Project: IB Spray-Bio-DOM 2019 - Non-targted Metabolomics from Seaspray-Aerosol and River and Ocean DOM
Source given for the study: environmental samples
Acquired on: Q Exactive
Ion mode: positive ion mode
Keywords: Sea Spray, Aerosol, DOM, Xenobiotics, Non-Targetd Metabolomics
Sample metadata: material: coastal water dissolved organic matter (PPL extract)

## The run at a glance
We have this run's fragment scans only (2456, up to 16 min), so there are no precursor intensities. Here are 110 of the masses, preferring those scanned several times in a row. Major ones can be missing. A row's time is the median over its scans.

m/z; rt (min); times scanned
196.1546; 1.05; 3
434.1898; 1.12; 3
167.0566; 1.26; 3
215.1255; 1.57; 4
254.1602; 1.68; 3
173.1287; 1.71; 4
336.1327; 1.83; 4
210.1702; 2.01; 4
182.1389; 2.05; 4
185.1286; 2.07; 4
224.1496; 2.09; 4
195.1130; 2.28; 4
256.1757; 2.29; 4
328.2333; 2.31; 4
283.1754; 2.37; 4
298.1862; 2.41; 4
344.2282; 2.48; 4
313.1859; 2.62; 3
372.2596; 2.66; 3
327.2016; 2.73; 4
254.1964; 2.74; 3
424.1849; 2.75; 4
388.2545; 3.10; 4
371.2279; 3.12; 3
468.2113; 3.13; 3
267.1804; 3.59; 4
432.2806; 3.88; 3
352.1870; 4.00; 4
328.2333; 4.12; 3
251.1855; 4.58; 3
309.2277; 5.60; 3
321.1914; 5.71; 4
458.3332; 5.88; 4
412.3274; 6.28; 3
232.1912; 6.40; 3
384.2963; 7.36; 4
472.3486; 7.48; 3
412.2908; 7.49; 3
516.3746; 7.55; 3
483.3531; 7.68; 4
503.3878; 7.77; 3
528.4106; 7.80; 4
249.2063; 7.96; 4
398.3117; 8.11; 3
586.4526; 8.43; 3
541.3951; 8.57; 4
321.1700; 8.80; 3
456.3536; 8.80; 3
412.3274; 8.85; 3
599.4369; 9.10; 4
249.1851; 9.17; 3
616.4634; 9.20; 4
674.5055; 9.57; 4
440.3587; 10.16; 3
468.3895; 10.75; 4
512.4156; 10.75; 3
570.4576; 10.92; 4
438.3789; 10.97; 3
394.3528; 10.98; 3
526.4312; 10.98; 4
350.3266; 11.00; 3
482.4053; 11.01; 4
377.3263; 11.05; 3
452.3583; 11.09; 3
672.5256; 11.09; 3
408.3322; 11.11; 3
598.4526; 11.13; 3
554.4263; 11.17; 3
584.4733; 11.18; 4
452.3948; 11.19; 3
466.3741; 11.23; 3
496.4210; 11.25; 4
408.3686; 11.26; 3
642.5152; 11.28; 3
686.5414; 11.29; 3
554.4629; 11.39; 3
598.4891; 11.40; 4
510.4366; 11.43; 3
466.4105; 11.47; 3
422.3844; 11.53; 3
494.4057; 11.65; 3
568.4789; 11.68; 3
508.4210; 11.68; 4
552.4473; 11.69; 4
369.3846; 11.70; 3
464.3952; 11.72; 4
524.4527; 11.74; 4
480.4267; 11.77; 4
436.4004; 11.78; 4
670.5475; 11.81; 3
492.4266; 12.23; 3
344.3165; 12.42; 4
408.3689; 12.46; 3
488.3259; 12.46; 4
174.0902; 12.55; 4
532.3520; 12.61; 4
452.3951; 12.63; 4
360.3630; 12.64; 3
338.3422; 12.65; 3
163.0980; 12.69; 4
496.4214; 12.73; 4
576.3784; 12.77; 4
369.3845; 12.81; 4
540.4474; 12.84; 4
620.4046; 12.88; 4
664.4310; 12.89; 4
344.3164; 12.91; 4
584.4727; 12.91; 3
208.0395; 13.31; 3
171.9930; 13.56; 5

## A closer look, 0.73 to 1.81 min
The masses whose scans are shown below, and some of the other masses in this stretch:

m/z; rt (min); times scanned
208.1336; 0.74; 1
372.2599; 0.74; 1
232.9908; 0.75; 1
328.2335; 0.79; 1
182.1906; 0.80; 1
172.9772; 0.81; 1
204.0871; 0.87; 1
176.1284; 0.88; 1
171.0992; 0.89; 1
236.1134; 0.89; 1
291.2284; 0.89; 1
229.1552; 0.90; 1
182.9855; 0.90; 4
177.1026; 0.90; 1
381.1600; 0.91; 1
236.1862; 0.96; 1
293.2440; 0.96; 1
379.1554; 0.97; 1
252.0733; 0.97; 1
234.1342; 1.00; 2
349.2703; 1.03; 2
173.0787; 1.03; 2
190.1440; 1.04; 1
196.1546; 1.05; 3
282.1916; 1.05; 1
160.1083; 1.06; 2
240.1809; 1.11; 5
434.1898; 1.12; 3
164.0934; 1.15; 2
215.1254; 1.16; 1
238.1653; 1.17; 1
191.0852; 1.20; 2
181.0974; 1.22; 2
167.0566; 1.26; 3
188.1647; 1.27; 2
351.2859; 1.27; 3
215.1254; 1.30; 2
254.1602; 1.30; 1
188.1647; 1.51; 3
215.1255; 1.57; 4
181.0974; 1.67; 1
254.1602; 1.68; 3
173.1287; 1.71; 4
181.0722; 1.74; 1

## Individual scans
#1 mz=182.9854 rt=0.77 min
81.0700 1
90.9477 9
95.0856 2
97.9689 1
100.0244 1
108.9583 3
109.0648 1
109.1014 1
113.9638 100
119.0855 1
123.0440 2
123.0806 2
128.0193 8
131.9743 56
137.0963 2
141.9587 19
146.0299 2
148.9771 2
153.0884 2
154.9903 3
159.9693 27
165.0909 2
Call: Likely iron adduct ion: FeC5H7N2O2+. A better scan would help confirm this.

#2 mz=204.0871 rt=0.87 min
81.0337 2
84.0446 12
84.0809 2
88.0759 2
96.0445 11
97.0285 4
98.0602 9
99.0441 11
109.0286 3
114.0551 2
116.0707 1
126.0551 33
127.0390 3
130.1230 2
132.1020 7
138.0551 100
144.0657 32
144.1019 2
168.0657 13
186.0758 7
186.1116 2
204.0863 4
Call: The ion is C8H14NO5+. May be an in-source fragment.
Peak formulas, by exact mass: 84.0446 = C4H6NO+ (C4H8O4 lost); 96.0445 = C5H6NO+ (C3H8O4 lost); 98.0602 = C5H8NO+ (C3H6O4 lost); 99.0441 = C5H7O2+ (C3H7NO3 lost); 126.0551 = C6H8NO2+ (C2H6O3 lost); 132.1020 = C6H14NO2+ (C2O3 lost); 138.0551 = C7H8NO2+; 144.0657 = C6H10NO3+ (C2H4O2 lost); 168.0657 = C8H10NO3+ (2 H2O lost); 186.0758 = C8H12NO4+ (H2O lost); 204.0863 = C8H14NO5+ precursor

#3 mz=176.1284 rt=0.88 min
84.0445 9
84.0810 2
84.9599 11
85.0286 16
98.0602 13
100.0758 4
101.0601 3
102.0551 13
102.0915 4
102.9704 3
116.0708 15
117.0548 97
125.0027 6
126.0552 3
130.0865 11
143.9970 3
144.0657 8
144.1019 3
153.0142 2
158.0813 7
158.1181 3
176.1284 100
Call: The ion is C8H18NO3+.
Ranked candidates for C8H18NO3 [M]+: [(2R)-2-hydroxy-4-methoxy-4-oxobutyl]-trimethylazanium, COC(=O)CC(O)C[N+](C)(C)C 47%; none of these 53%
Peak formulas, by exact mass: 84.0445 = C4H6NO+; 85.0286 = C4H5O2+; 98.0602 = C5H8NO+; 100.0758 = C5H10NO+ (C3H8O2 lost); 102.0551 = C4H8NO2+ (C4H10O lost); 116.0708 = C5H10NO2+ (C3H8O lost); 117.0548 = C5H9O3+ (C3H9N lost); 130.0865 = C6H12NO2+ (C2H6O lost); 176.1284 = C8H18NO3+ precursor

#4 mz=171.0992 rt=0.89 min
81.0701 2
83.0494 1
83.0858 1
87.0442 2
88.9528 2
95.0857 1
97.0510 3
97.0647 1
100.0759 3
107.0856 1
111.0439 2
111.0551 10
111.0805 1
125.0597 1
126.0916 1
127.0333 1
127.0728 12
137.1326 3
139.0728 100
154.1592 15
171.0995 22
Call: C5H11N6O+; most likely C5H10N6O as [M+H]+. No structure assigned.
Ranked candidates for C5H10N6O [M+H]+: 2-N-(methoxymethyl)-1,3,5-triazine-2,4,6-triamine, COCNc1nc(N)nc(N)n1 46%; none of these 54%

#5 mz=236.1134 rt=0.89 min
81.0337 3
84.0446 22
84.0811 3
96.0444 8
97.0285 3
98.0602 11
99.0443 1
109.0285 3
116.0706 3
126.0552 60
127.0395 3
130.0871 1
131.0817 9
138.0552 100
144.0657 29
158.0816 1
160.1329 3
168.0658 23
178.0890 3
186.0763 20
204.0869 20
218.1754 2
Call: Likely Methyl 2-acetamido-2-deoxy-glucopyranoside, COC1OC(CO)C(O)C(O)C1NC(C)=O or a close isomer (C9H17NO6, [M+H]+).
Peak formulas, by exact mass: 84.0446 = C4H6NO+ (C5H12O5 lost); 96.0444 = C5H6NO+; 98.0602 = C5H8NO+ (C4H10O5 lost); 126.0552 = C6H8NO2+; 138.0552 = C7H8NO2+; 144.0657 = C6H10NO3+ (C3H8O3 lost); 168.0658 = C8H10NO3+; 186.0763 = C8H12NO4+; 204.0869 = C8H14NO5+ (CH4O lost)

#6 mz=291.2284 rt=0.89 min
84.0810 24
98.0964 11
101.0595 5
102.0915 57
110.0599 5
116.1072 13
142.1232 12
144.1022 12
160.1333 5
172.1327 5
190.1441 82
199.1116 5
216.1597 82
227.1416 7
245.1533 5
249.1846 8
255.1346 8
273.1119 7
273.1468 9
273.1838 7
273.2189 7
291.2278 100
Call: C14H31N2O4+; most likely C14H30N2O4 as [M+H]+. No structure assigned.
Peak formulas, by exact mass: 84.0810 = C5H10N+; 98.0964 = C6H12N+ (C8H19NO4 lost); 101.0595 = C5H9O2+ (C9H22N2O2 lost); 102.0915 = C5H12NO+ (C9H19NO3 lost); 110.0599 = C6H8NO+; 116.1072 = C6H14NO+ (C8H17NO3 lost); 142.1232 = C8H16NO+ (C6H15NO3 lost); 144.1022 = C7H14NO2+ (C7H17NO2 lost); 160.1333 = C8H18NO2+ (C6H13NO2 lost); 172.1327 = C9H18NO2+ (C5H13NO2 lost); 190.1441 = C9H20NO3+ (C5H11NO lost); 216.1597 = C11H22NO3+ (C3H9NO lost); 291.2278 = C14H31N2O4+ precursor

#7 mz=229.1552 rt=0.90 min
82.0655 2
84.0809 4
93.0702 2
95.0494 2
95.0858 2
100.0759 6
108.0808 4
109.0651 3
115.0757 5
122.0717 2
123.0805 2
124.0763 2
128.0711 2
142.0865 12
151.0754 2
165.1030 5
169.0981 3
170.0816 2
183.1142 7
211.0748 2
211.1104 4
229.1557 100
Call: C11H21N2O3+; most likely C11H20N2O3 as [M+H]+. No structure assigned. A better scan would help confirm this.
Peak formulas, by exact mass: 82.0655 = C5H8N+ (C6H13NO3 lost); 84.0809 = C5H10N+ (C6H11NO3 lost); 93.0702 = C7H9+ (C4H12N2O3 lost); 95.0494 = C6H7O+ (C5H14N2O2 lost); 95.0858 = C7H11+ (C4H10N2O3 lost); 100.0759 = C5H10NO+ (C6H11NO2 lost); 108.0808 = C7H10N+ (C4H11NO3 lost); 109.0651 = C7H9O+ (C4H12N2O2 lost); 115.0757 = C6H11O2+ (C5H10N2O lost); 123.0805 = C8H11O+ (C3H10N2O2 lost); 124.0763 = C7H10NO+ (C4H11NO2 lost); 128.0711 = C6H10NO2+ (C5H11NO lost); 142.0865 = C7H12NO2+ (C4H9NO lost); 151.0754 = C9H11O2+; 165.1030 = C9H13N2O+; 169.0981 = C8H13N2O2+ (C3H8O lost); 170.0816 = C8H12NO3+ (C3H9N lost); 229.1557 = C11H21N2O3+ precursor

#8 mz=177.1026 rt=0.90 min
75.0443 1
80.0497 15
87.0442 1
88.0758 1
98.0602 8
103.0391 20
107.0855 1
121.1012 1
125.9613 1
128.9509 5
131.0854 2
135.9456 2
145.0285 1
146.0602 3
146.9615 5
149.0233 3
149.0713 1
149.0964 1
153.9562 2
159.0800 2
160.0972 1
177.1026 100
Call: The ion is C10H13N2O+.

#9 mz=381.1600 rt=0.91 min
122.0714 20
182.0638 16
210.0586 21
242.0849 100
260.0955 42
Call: Fragments with one fitting formula: 122.0714 C6H8N3+. Formula candidates: C17H25N4O4S+ 0.27. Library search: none.

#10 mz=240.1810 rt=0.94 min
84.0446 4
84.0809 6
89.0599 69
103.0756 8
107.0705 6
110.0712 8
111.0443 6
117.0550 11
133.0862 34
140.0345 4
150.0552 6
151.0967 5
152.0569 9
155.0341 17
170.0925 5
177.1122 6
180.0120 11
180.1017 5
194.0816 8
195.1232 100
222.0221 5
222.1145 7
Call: C10H26NO5+; most likely C10H22O5 as [M+NH4]+. No structure assigned. A better scan would help confirm this.
Ranked candidates for C10H22O5 [M+NH4]+: 3,6,9,12-Tetraoxatetradecan-1-ol, CCOCCOCCOCCOCCO 39%; none of these 61%
Peak formulas, by exact mass: 89.0599 = C4H9O2+; 103.0756 = C5H11O2+; 107.0705 = C4H11O3+ (C6H15NO2 lost); 111.0443 = C6H7O2+; 117.0550 = C5H9O3+; 151.0967 = C6H15O4+ (C4H11NO lost); 177.1122 = C8H17O4+; 195.1232 = C8H19O5+ (C2H7N lost)

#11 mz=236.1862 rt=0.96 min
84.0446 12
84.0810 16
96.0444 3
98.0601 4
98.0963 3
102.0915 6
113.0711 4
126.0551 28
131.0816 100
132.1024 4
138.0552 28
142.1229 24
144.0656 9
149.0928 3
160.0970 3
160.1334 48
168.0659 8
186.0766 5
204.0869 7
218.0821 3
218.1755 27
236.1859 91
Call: The ion is C11H26NO4+. A better scan would help confirm this.

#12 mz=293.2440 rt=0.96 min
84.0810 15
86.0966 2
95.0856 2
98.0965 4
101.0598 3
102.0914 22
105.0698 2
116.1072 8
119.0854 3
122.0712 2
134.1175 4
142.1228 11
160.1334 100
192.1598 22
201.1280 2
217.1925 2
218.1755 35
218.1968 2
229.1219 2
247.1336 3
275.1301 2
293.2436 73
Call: Likely Edetol, CC(O)CN(CCN(CC(C)O)CC(C)O)CC(C)O (C14H32N2O4, [M+H]+). Likely class: Organonitrogen compounds.
Ranked candidates for C14H32N2O4 [M+H]+: Edetol, CC(O)CN(CCN(CC(C)O)CC(C)O)CC(C)O 72%; CCC(O)N(CCN(C(O)CC)C(O)CC)C(O)CC 4%; none of these 24%
Peak formulas, by exact mass: 84.0810 = C5H10N+; 98.0965 = C6H12N+; 102.0914 = C5H12NO+ (C9H21NO3 lost); 116.1072 = C6H14NO+ (C8H19NO3 lost); 134.1175 = C6H16NO2+ (piece *N(CC(C)O)CC(C)O); 142.1228 = C8H16NO+; 160.1334 = C8H18NO2+ (piece *CCN(CC(C)O)CC(C)O); 192.1598 = C9H22NO3+ (C5H11NO lost); 218.1755 = C11H24NO3+ (C3H9NO lost); 293.2436 = C14H33N2O4+ precursor

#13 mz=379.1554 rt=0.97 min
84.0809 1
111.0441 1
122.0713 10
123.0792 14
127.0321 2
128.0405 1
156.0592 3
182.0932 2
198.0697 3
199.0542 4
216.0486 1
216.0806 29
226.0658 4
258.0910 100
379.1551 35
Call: Fragments with one fitting formula: 122.0713 C6H8N3+. Formula candidates: C16H23N6O3S+ 0.34. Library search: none.

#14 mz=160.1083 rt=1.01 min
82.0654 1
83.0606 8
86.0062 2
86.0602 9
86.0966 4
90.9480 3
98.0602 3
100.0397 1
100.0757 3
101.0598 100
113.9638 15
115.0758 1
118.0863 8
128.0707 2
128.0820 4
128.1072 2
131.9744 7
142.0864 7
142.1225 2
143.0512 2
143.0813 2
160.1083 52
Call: C6H14N3O2+; most likely C6H13N3O2 as [M+H]+. No structure assigned.
Ranked candidates for C6H13N3O2 [M+H]+: Guanidinobutyric acid methyl ester, COC(=O)CCCNC(=N)N 37%; delta-guanidinovaleric acid, N=C(N)NCCCCC(=O)O 7%; none of these 56%
Peak formulas, by exact mass: 83.0606 = C4H7N2+ (C2H7NO2 lost); 86.0602 = C4H8NO+ (C2H6N2O lost); 101.0598 = C5H9O2+ (CH5N3 lost); 118.0863 = C5H12NO2+ (CH2N2 lost); 128.0820 = C5H10N3O+ (CH4O lost); 160.1083 = C6H14N3O2+ precursor

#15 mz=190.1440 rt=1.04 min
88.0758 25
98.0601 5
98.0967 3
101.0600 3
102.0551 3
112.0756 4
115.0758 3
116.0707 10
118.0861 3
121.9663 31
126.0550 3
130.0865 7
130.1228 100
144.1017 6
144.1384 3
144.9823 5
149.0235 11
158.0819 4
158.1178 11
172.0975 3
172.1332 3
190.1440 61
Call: C9H20NO3+; most likely C9H19NO3 as [M+H]+. No structure assigned.
Ranked candidates for C9H19NO3 [M+H]+: CC(C)CC(NC(C)CO)C(=O)O 48%; 2-(2-hydroxypropylamino)-4-methylpentanoic acid, CC(C)CC(NCC(C)O)C(=O)O 23%; none of these 29%
Peak formulas, by exact mass: 88.0758 = C4H10NO+ (C5H10O2 lost); 98.0601 = C5H8NO+; 112.0756 = C6H10NO+; 116.0707 = C5H10NO2+ (C4H10O lost); 130.0865 = C6H12NO2+ (C3H8O lost); 130.1228 = C7H16NO+ (C2H4O2 lost); 144.1017 = C7H14NO2+ (C2H6O lost); 158.1178 = C8H16NO2+ (CH4O lost); 190.1440 = C9H20NO3+ precursor

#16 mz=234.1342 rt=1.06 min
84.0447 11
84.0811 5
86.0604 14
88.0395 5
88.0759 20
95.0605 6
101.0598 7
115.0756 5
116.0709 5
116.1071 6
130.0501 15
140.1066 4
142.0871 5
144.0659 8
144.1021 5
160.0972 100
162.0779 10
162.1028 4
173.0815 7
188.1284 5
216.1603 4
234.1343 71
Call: C10H20NO5+; most likely C10H19NO5 as [M+H]+. No structure assigned.
Peak formulas, by exact mass: 84.0447 = C4H6NO+ (C6H14O4 lost); 84.0811 = C5H10N+ (C5H10O5 lost); 86.0604 = C4H8NO+ (C6H12O4 lost); 88.0395 = C3H6NO2+ (C7H14O3 lost); 88.0759 = C4H10NO+ (C6H10O4 lost); 101.0598 = C5H9O2+ (C5H11NO3 lost); 115.0756 = C6H11O2+ (C4H9NO3 lost); 116.0709 = C5H10NO2+ (C5H10O3 lost); 116.1071 = C6H14NO+ (C4H6O4 lost); 130.0501 = C5H8NO3+ (C5H12O2 lost); 142.0871 = C7H12NO2+ (C3H8O3 lost); 144.0659 = C6H10NO3+ (C4H10O2 lost); 144.1021 = C7H14NO2+ (C3H6O3 lost); 160.0972 = C7H14NO3+ (C3H6O2 lost); 173.0815 = C8H13O4+ (C2H7NO lost); 188.1284 = C9H18NO3+ (CH2O2 lost); 234.1343 = C10H20NO5+ precursor

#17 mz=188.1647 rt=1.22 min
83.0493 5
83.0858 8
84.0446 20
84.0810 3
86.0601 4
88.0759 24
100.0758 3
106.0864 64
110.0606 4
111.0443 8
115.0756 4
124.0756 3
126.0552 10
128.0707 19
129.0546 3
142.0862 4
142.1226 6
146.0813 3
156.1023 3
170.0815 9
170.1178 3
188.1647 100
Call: C10H22NO2+; most likely C10H21NO2 as [M+H]+. No structure assigned.
Ranked candidates for C10H21NO2 [M+H]+: Cyclohexyldiethanolamine, OCCN(CCO)C1CCCCC1 13%; none of these 87%
Peak formulas, by exact mass: 83.0493 = C5H7O+; 83.0858 = C6H11+ (C4H11NO2 lost); 84.0446 = C4H6NO+; 84.0810 = C5H10N+ (C5H12O2 lost); 86.0601 = C4H8NO+ (C6H14O lost); 88.0759 = C4H10NO+ (C6H12O lost); 100.0758 = C5H10NO+ (C5H12O lost); 106.0864 = C4H12NO2+ (C6H10 lost); 115.0756 = C6H11O2+ (C4H11N lost); 142.1226 = C8H16NO+ (C2H6O lost); 188.1647 = C10H22NO2+ precursor

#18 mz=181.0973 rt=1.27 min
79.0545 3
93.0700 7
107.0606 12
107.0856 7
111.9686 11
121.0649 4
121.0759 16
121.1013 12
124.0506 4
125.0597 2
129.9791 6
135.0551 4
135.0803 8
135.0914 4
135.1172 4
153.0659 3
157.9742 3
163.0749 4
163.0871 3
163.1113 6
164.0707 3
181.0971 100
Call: The ion is C9H13N2O2+.
Peak formulas, by exact mass: 79.0545 = C6H7+ (C3H6N2O2 lost); 93.0700 = C7H9+ (C2H4N2O2 lost); 107.0606 = C6H7N2+ (C3H6O2 lost); 107.0856 = C8H11+ (CH2N2O2 lost); 121.0649 = C8H9O+ (CH4N2O lost); 121.0759 = C7H9N2+ (C2H4O2 lost); 125.0597 = C7H9O2+ (C2H4N2 lost); 135.0551 = C7H7N2O+ (C2H6O lost); 135.0914 = C8H11N2+ (CH2O2 lost); 153.0659 = C7H9N2O2+ (C2H4 lost); 163.0871 = C9H11N2O+ (H2O lost); 164.0707 = C9H10NO2+ (NH3 lost); 181.0971 = C9H13N2O2+ precursor

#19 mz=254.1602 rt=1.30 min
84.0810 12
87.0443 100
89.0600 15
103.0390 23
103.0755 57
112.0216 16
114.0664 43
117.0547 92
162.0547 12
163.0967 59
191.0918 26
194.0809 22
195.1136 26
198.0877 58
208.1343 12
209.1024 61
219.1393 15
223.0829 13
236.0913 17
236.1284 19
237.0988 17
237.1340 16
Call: C10H24NO6+; most likely C10H20O6 as [M+NH4]+. No structure assigned.
Peak formulas, by exact mass: 87.0443 = C4H7O2+; 89.0600 = C4H9O2+ (C6H15NO4 lost); 103.0390 = C4H7O3+; 103.0755 = C5H11O2+ (C5H13NO4 lost); 117.0547 = C5H9O3+; 163.0967 = C7H15O4+ (C3H9NO2 lost); 191.0918 = C8H15O5+; 209.1024 = C8H17O6+ (C2H7N lost); 237.1340 = C10H21O6+ (NH3 lost)

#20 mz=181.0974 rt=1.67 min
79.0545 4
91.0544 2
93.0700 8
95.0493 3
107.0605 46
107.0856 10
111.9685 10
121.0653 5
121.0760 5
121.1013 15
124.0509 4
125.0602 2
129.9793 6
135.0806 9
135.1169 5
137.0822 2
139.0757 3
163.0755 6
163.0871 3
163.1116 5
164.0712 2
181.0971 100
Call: The ion is C9H13N2O2+.
Peak formulas, by exact mass: 79.0545 = C6H7+ (C3H6N2O2 lost); 91.0544 = C7H7+ (C2H6N2O2 lost); 93.0700 = C7H9+ (C2H4N2O2 lost); 95.0493 = C6H7O+ (C3H6N2O lost); 107.0605 = C6H7N2+ (C3H6O2 lost); 107.0856 = C8H11+ (CH2N2O2 lost); 121.0653 = C8H9O+ (CH4N2O lost); 121.0760 = C7H9N2+ (C2H4O2 lost); 125.0602 = C7H9O2+ (C2H4N2 lost); 139.0757 = C8H11O2+ (CH2N2 lost); 163.0871 = C9H11N2O+ (H2O lost); 164.0712 = C9H10NO2+ (NH3 lost); 181.0971 = C9H13N2O2+ precursor

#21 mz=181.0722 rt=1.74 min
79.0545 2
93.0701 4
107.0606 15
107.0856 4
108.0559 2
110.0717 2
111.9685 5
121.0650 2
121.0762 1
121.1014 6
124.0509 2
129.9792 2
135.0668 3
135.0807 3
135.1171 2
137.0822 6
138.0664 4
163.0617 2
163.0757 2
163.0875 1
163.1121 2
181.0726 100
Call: C7H9N4O2+; most likely C7H8N4O2 as [M+H]+. No structure assigned.
Peak formulas, by exact mass: 107.0606 = C6H7N2+ (CH2N2O2 lost); 108.0559 = C5H6N3+ (C2H3NO2 lost); 110.0717 = C5H8N3+ (C2HNO2 lost); 124.0509 = C5H6N3O+ (C2H3NO lost); 135.0668 = C6H7N4+ (CH2O2 lost); 137.0822 = C6H9N4+ (CO2 lost); 138.0664 = C6H8N3O+ (HNCO lost); 163.0617 = C7H7N4O+ (H2O lost); 181.0726 = C7H9N4O2+ precursor

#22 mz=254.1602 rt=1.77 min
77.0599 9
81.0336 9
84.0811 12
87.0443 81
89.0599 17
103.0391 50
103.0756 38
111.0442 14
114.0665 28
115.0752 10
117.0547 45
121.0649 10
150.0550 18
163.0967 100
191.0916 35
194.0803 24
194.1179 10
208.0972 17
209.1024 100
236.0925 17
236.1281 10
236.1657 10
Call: C10H24NO6+; most likely C10H20O6 as [M+NH4]+. No structure assigned.
Peak formulas, by exact mass: 77.0599 = C3H9O2+ (C7H15NO4 lost); 81.0336 = C5H5O+; 87.0443 = C4H7O2+; 89.0599 = C4H9O2+ (C6H15NO4 lost); 103.0391 = C4H7O3+; 103.0756 = C5H11O2+ (C5H13NO4 lost); 111.0442 = C6H7O2+; 115.0752 = C6H11O2+; 117.0547 = C5H9O3+; 121.0649 = C8H9O+; 163.0967 = C7H15O4+ (C3H9NO2 lost); 191.0916 = C8H15O5+; 209.1024 = C8H17O6+ (C2H7N lost)

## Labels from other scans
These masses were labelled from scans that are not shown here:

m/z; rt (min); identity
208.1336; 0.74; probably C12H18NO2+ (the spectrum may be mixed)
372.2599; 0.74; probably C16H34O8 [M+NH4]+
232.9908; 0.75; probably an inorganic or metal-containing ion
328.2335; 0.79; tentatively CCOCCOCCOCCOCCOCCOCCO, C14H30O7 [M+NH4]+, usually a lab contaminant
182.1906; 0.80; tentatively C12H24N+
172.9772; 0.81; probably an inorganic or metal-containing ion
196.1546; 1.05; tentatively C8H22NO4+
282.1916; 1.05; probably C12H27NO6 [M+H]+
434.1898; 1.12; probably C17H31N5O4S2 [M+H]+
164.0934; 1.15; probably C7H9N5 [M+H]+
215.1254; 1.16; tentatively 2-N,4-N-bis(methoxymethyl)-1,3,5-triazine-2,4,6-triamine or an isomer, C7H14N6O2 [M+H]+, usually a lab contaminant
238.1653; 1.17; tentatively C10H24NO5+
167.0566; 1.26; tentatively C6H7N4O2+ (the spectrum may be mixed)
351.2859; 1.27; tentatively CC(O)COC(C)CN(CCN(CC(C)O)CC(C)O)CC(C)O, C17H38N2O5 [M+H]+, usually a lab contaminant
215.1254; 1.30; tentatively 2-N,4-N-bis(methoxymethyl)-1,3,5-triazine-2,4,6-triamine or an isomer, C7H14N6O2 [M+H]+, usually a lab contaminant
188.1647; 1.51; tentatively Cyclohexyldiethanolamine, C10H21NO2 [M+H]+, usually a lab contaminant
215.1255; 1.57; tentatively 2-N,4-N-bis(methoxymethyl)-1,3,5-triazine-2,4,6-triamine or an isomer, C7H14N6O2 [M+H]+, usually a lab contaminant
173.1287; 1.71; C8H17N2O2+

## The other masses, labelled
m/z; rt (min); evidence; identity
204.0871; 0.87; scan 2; C8H14NO5+
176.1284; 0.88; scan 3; C8H18NO3+
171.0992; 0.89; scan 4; probably C5H10N6O [M+H]+
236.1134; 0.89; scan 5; likely Methyl 2-acetamido-2-deoxy-glucopyranoside or an isomer, C9H17NO6 [M+H]+
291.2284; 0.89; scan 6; probably C14H30N2O4 [M+H]+
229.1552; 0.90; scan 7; probably C11H20N2O3 [M+H]+
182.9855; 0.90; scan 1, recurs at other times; probably an iron adduct ion (perhaps background, or a peak's tail)
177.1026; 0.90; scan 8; probably C10H13N2O+
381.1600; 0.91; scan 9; unknown
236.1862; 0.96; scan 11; probably C11H26NO4+
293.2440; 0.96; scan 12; likely Edetol, C14H32N2O4 [M+H]+, usually a lab contaminant
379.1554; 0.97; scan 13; unknown
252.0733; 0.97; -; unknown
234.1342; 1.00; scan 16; probably C10H19NO5 [M+H]+
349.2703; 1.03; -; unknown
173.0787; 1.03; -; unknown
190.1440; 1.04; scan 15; probably C9H19NO3 [M+H]+
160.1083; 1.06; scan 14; probably C6H13N3O2 [M+H]+
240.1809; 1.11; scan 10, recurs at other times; probably C10H22O5 [M+NH4]+ (perhaps background, or a peak's tail)
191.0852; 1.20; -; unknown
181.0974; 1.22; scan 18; C9H13N2O2+
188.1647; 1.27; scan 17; probably C10H21NO2 [M+H]+
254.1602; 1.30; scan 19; probably C10H20O6 [M+NH4]+
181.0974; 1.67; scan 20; C9H13N2O2+
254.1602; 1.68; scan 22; probably C10H20O6 [M+NH4]+
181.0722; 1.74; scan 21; probably C7H8N4O2 [M+H]+